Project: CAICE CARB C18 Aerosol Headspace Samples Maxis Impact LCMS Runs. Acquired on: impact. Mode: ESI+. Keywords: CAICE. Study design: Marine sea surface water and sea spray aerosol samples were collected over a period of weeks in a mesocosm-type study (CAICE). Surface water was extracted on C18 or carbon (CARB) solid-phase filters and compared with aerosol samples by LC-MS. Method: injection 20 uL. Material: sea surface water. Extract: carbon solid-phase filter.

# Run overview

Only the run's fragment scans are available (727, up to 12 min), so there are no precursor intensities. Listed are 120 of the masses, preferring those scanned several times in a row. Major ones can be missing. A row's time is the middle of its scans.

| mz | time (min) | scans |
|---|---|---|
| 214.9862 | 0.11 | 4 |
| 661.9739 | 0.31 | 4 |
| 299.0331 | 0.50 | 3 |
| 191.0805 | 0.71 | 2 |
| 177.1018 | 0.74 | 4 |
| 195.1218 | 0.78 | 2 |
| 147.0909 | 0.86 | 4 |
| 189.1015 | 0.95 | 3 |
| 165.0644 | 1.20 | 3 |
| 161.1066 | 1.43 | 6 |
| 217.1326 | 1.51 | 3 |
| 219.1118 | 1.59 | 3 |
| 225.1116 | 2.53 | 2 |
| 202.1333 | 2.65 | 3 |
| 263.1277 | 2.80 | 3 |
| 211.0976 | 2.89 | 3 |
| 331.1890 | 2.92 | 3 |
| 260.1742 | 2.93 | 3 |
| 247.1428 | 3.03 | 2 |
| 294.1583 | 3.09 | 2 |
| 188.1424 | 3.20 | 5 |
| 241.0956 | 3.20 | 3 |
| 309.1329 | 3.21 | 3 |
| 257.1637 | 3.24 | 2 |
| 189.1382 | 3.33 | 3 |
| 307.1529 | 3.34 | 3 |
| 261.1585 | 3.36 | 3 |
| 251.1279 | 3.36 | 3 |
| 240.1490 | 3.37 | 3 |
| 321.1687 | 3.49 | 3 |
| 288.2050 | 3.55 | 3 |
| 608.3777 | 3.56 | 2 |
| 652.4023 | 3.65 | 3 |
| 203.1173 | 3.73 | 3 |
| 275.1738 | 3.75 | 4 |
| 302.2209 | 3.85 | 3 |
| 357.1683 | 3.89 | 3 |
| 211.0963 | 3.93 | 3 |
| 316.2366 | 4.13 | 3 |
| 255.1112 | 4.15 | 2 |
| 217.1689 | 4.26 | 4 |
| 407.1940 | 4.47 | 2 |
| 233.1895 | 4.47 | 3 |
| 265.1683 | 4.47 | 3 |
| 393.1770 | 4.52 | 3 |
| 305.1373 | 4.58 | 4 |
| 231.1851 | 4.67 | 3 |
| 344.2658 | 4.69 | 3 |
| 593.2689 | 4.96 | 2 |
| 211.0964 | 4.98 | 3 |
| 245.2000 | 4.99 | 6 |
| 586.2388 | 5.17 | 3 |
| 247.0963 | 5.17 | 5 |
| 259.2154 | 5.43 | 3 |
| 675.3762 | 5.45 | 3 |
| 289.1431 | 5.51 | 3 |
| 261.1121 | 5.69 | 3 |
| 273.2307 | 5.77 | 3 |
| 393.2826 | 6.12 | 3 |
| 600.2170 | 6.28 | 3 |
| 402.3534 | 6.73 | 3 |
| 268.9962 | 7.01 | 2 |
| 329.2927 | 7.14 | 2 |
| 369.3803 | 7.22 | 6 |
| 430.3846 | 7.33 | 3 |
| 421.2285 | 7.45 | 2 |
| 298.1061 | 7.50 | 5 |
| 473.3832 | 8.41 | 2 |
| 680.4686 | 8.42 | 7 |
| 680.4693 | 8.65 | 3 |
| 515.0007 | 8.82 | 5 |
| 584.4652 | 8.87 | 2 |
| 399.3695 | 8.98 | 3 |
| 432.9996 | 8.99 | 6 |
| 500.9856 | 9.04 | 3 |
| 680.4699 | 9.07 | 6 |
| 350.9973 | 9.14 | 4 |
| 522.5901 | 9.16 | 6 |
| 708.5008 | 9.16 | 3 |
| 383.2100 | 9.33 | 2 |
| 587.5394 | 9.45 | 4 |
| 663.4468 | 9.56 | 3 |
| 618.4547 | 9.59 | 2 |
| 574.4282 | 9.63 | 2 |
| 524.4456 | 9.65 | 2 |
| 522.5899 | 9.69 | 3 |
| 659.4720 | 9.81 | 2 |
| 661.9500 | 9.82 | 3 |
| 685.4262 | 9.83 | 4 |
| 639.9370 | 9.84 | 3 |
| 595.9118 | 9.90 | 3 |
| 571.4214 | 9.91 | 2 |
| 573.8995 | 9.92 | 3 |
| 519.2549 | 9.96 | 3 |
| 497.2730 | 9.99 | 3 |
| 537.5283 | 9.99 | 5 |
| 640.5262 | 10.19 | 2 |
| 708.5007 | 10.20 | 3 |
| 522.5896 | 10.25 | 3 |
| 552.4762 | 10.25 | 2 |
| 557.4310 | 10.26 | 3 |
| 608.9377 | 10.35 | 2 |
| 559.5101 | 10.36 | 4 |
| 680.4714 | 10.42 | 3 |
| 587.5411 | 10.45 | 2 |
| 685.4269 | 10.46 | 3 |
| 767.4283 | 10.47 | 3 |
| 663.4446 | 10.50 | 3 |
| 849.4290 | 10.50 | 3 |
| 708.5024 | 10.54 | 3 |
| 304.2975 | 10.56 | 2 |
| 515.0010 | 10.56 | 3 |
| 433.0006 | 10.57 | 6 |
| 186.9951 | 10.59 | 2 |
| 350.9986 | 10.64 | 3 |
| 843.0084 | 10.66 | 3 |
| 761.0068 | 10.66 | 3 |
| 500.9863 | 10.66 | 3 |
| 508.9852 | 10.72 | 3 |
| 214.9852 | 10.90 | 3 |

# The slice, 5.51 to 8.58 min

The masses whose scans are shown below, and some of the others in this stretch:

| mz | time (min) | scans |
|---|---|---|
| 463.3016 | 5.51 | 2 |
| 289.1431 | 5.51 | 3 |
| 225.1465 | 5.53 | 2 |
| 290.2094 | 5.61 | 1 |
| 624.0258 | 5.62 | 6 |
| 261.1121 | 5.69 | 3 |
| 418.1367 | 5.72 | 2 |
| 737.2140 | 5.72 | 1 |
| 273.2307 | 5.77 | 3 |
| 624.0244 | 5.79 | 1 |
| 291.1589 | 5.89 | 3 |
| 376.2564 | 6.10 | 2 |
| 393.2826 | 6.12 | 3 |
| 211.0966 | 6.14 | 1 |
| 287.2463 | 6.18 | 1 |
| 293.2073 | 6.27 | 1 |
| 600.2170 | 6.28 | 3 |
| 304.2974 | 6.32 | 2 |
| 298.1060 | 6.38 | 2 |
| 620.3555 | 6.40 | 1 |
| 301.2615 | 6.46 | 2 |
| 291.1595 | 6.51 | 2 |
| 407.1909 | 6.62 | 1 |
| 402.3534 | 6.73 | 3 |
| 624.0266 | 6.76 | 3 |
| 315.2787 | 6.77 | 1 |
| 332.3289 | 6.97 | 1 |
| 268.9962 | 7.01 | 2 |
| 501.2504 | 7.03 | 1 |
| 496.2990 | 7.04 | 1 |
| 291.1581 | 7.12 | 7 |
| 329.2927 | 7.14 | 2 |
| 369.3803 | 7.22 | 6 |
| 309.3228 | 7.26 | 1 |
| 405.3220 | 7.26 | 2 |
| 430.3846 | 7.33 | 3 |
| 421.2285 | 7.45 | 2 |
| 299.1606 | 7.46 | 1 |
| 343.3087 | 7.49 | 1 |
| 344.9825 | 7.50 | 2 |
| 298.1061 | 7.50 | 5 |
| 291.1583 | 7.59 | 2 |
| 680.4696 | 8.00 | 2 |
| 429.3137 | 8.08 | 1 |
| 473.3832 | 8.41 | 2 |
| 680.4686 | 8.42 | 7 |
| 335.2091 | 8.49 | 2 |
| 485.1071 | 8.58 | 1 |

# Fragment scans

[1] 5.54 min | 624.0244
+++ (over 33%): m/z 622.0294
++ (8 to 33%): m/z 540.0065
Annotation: Reads as inorganic or metal-containing ion. A better scan would help confirm this.

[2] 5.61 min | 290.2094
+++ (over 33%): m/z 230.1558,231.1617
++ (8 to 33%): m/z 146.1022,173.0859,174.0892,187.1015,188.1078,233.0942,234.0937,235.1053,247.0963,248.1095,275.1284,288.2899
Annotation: Likely formula C18H27NO2 ([M+H]+, ion C18H28NO2+).

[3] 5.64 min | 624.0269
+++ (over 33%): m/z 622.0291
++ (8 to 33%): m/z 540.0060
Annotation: Reads as inorganic or metal-containing ion. A better scan would help confirm this.

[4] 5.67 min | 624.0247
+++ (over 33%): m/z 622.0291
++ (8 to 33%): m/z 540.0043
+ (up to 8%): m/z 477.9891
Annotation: Reads as inorganic or metal-containing ion. A better scan would help confirm this.

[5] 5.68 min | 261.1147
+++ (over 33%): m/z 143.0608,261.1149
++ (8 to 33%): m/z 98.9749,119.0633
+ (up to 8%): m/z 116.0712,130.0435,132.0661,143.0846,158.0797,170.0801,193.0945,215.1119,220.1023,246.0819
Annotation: Formula candidates: C15H18ClN2+ 0.76. Top candidate: [M+H]+ of C15H17ClN2. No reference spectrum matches.

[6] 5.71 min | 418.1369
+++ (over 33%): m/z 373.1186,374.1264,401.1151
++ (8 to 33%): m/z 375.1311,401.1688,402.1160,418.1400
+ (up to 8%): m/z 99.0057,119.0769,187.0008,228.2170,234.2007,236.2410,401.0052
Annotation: Neutral losses: NH3 to 401.1151, CH3NO to 373.1186. No confident formula. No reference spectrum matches.

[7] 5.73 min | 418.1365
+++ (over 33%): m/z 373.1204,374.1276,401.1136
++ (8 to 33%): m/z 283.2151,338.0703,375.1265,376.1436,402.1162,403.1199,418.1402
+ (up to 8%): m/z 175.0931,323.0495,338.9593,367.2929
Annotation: Neutral losses: NH3 to 401.1136, CH3NO to 373.1204. Formula candidates: C19H26NNaO6P+ 0.70; C20H24N3O5S+ 0.13. Top candidate: [M+Na]+ of C19H26NO6P. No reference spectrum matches.

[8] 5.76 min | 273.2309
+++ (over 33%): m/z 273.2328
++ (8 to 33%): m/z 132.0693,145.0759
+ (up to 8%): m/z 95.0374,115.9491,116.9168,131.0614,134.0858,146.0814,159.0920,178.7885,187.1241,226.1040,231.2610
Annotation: Ion formula probably C18H29N2+.

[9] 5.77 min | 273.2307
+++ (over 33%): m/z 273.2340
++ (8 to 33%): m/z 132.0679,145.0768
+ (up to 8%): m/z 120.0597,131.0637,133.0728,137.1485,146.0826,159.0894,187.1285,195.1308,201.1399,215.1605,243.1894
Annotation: Ion formula probably C18H29N2+.
Chance of each structure for C18H28N2 [M+H]+: 2-undecyl-1H-benzimidazole, CCCCCCCCCCCc1nc2ccccc2[nH]1, p=0.20; none of these, p=0.80

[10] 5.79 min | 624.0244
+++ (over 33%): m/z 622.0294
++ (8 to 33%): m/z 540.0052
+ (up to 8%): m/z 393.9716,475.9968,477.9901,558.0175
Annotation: Reads as inorganic or metal-containing ion. A better scan would help confirm this.

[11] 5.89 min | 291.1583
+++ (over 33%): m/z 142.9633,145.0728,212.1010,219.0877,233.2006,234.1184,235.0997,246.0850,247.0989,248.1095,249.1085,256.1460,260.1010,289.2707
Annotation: No confident formula. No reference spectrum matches.

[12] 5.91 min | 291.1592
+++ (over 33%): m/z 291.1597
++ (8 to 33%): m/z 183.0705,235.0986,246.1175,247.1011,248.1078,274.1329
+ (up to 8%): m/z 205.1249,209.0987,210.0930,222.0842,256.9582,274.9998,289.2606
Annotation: Neutral losses: NH3 to 274.1329, C4H8 to 235.0986. Ion formula probably C18H19N4+.

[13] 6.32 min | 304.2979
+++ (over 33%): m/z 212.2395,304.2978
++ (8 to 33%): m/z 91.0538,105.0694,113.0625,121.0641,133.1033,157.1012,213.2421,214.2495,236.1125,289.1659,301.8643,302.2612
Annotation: The ion is C21H38N+.

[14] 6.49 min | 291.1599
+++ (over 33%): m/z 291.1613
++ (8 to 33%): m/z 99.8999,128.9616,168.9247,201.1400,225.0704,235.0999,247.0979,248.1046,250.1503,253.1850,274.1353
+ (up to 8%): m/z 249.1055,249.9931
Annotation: Neutral losses: NH3 to 274.1353, C4H8 to 235.0999. No confident formula. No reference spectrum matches.

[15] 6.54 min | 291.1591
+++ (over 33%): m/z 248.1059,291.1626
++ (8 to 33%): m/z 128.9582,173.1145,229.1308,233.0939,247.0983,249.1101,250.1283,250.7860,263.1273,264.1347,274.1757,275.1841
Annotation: Neutral losses: C2H4 to 263.1273. No confident formula. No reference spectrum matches.

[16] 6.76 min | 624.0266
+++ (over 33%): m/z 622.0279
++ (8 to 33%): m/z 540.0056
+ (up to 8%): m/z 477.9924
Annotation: Reads as inorganic or metal-containing ion. A better scan would help confirm this.

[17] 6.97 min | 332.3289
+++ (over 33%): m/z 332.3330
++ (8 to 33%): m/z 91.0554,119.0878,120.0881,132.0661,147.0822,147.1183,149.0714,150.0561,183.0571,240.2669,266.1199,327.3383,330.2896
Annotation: [M]+ of C23H42N; probably Benzyl-dimethyl-tetradecylammonium, CCCCCCCCCCCCCC[N+](C)(C)Cc1ccccc1 or a near isomer.

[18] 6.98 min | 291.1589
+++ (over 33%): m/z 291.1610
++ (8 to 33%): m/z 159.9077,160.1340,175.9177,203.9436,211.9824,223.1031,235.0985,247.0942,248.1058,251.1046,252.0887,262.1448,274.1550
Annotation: Neutral losses: C4H8 to 235.0985. No confident formula. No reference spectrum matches.

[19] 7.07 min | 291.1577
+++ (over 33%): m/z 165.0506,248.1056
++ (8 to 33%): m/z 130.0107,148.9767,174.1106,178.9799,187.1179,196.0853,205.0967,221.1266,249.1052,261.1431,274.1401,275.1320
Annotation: No confident formula. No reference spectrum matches.

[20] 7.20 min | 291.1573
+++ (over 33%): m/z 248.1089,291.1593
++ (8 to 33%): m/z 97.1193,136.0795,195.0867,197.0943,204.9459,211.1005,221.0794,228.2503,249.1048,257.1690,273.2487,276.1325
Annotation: Neutral losses: H2S to 257.1690. No confident formula. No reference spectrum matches.

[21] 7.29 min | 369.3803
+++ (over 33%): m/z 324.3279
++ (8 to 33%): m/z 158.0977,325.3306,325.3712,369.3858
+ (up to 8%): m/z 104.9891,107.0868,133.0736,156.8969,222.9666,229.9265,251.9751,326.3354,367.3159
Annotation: Small ions: 107.0868 C8H11+. Formula candidates: C23H49N2O+ 0.14. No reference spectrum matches.

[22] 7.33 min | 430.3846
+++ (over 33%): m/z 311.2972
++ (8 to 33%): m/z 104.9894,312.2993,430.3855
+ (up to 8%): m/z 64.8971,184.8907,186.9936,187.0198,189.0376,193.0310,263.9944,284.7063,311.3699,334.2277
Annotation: Ion formula probably C25H52NO4+. A better scan would help confirm this.

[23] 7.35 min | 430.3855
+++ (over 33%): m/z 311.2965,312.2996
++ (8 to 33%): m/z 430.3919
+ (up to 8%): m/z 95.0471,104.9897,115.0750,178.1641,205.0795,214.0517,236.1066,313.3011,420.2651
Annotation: Ion formula probably C25H52NO4+. A better scan would help confirm this.

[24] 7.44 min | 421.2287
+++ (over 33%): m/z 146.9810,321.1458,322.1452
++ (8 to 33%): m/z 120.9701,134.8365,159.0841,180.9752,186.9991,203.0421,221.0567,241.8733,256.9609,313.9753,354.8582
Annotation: Tentatively Tri(butoxyethyl)phosphate, CCCCOCCOP(=O)(OCCOCCCC)OCCOCCCC (C18H39O7P, [M+Na]+). Likely class: Organic phosphoric acids and derivatives.
Chance of each structure for C18H39O7P [M+Na]+: Tri(butoxyethyl)phosphate, CCCCOCCOP(=O)(OCCOCCCC)OCCOCCCC, p=0.69; none of these, p=0.31

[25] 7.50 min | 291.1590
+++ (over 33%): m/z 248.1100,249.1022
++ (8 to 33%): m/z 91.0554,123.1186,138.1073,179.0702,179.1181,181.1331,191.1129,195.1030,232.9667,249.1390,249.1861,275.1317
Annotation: Small ions: 123.1186 C9H15+. No confident formula. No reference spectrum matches.

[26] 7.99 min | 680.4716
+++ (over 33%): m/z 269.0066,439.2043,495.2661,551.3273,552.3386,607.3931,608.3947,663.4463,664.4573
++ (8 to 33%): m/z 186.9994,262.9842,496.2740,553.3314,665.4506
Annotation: Neutral losses: NH3 to 663.4463. [M+NH4]+ of C42H63O4P, probably Tris(2,4-di-tert-butylphenyl)phosphate, CC(C)(C)c1ccc(OP(=O)(Oc2ccc(C(C)(C)C)cc2C(C)(C)C)Oc2ccc(C(C)(C)C)cc2C(C)(C)C)c(C(C)(C)C)c1. A better scan would help confirm this.
Chance of each structure for C42H63O4P [M+NH4]+: Tris(2,4-di-tert-butylphenyl)phosphate, CC(C)(C)c1ccc(OP(=O)(Oc2ccc(C(C)(C)C)cc2C(C)(C)C)Oc2ccc(C(C)(C)C)cc2C(C)(C)C)c(C(C)(C)C)c1, p=0.74; none of these, p=0.26

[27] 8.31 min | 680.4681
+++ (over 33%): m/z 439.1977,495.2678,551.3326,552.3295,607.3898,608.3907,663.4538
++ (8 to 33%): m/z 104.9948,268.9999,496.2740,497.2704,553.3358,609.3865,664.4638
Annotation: Ion formula probably C42H67NO4P+.

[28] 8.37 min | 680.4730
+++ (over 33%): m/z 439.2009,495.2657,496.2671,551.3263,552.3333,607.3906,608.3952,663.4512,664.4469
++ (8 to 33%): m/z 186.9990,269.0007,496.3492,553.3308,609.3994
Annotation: Neutral losses: NH3 to 663.4512. Ion formula probably C42H67NO4P+.

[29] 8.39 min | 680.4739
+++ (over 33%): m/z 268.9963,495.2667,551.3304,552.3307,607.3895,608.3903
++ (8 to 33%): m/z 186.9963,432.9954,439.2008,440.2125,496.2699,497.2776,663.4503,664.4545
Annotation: Neutral losses: NH3 to 663.4503. Ion formula probably C42H67NO4P+.

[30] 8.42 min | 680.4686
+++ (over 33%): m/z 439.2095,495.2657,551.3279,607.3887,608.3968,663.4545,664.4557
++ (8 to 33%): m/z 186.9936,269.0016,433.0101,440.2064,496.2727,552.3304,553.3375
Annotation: Ion formula probably C42H67NO4P+.

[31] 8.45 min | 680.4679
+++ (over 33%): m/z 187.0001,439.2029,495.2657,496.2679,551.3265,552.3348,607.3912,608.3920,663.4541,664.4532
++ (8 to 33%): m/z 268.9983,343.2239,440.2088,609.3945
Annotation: Ion formula probably C42H67NO4P+.

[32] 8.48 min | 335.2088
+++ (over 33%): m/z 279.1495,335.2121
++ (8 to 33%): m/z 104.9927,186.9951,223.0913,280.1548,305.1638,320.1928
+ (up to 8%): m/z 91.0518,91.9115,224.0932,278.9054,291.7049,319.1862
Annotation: Neutral losses: C4H8 to 279.1495. Likely formula C22H26N2O ([M+H]+, ion C22H27N2O+). A better scan would help confirm this.

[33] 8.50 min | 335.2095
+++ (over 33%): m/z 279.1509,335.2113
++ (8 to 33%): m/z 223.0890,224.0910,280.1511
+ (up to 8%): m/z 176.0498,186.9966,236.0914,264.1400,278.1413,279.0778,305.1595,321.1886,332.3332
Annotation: Neutral losses: C4H8 to 279.1509. Ion formula probably C22H27N2O+.

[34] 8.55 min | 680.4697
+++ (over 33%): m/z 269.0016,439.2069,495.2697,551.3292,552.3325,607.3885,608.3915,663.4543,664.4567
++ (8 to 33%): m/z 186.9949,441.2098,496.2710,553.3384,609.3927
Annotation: Ion formula probably C42H67NO4P+.

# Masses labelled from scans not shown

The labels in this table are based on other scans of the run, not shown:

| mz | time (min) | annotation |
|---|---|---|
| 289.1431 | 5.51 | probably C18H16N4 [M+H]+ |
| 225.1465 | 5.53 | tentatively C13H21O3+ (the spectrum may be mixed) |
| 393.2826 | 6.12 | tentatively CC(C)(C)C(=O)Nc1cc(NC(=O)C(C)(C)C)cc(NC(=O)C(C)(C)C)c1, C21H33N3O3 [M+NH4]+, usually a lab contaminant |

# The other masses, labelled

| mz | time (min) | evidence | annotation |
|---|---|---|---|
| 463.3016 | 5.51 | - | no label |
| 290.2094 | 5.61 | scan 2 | probably C18H27NO2 [M+H]+ |
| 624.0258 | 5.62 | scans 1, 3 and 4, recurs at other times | probably an inorganic or metal-containing ion (perhaps background, or a peak's tail) |
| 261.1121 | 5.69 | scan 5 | no label |
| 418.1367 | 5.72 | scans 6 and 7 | no label |
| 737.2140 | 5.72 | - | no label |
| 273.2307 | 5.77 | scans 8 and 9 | tentatively C18H29N2+ |
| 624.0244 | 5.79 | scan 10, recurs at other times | probably an inorganic or metal-containing ion (perhaps background, or a peak's tail) |
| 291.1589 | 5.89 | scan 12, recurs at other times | tentatively C18H19N4+ (perhaps background, or a peak's tail) |
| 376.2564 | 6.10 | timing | probably [M+H]+ of the molecule that gives 393.2826 (C21H33N3O3), usually a lab contaminant |
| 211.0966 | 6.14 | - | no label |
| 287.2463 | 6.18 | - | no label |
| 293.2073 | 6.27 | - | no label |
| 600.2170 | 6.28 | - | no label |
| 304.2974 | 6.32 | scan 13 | probably C21H38N+ |
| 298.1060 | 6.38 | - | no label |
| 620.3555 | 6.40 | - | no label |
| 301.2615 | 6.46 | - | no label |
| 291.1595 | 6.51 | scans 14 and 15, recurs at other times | no label (perhaps background, or a peak's tail) |
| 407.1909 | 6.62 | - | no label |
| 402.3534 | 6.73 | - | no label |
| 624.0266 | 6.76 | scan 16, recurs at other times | probably an inorganic or metal-containing ion (perhaps background, or a peak's tail) |
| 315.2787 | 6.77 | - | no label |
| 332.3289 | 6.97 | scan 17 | likely Benzyl-dimethyl-tetradecylammonium or an isomer, C23H42N [M]+, usually a lab contaminant |
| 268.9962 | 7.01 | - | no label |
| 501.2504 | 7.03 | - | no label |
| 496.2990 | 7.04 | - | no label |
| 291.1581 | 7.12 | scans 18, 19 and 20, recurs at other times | no label (perhaps background, or a peak's tail) |
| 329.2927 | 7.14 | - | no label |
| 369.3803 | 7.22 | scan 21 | no label |
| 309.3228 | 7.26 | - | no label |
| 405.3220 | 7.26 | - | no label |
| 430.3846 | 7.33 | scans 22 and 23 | tentatively C25H52NO4+ |
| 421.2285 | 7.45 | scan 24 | tentatively Tri(butoxyethyl)phosphate, C18H39O7P [M+Na]+, usually a lab contaminant |
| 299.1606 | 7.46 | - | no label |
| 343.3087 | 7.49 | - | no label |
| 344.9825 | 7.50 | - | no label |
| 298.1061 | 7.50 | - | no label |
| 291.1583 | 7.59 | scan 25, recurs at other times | no label (perhaps background, or a peak's tail) |
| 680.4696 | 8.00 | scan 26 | likely Tris(2,4-di-tert-butylphenyl)phosphate, C42H63O4P [M+NH4]+, usually a lab contaminant |
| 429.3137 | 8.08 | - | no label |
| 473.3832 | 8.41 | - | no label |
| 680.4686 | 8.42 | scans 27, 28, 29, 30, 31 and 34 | tentatively C42H67NO4P+ |
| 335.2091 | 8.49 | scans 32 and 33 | probably C22H26N2O [M+H]+ |
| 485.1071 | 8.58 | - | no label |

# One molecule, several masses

- At 6.12 min, 2 masses probably come from one molecule, tentatively CC(C)(C)C(=O)Nc1cc(NC(=O)C(C)(C)C)cc(NC(=O)C(C)(C)C)c1 (C21H33N3O3), usually a lab contaminant: 393.2826 [M+NH4]+ and 376.2564 [M+H]+.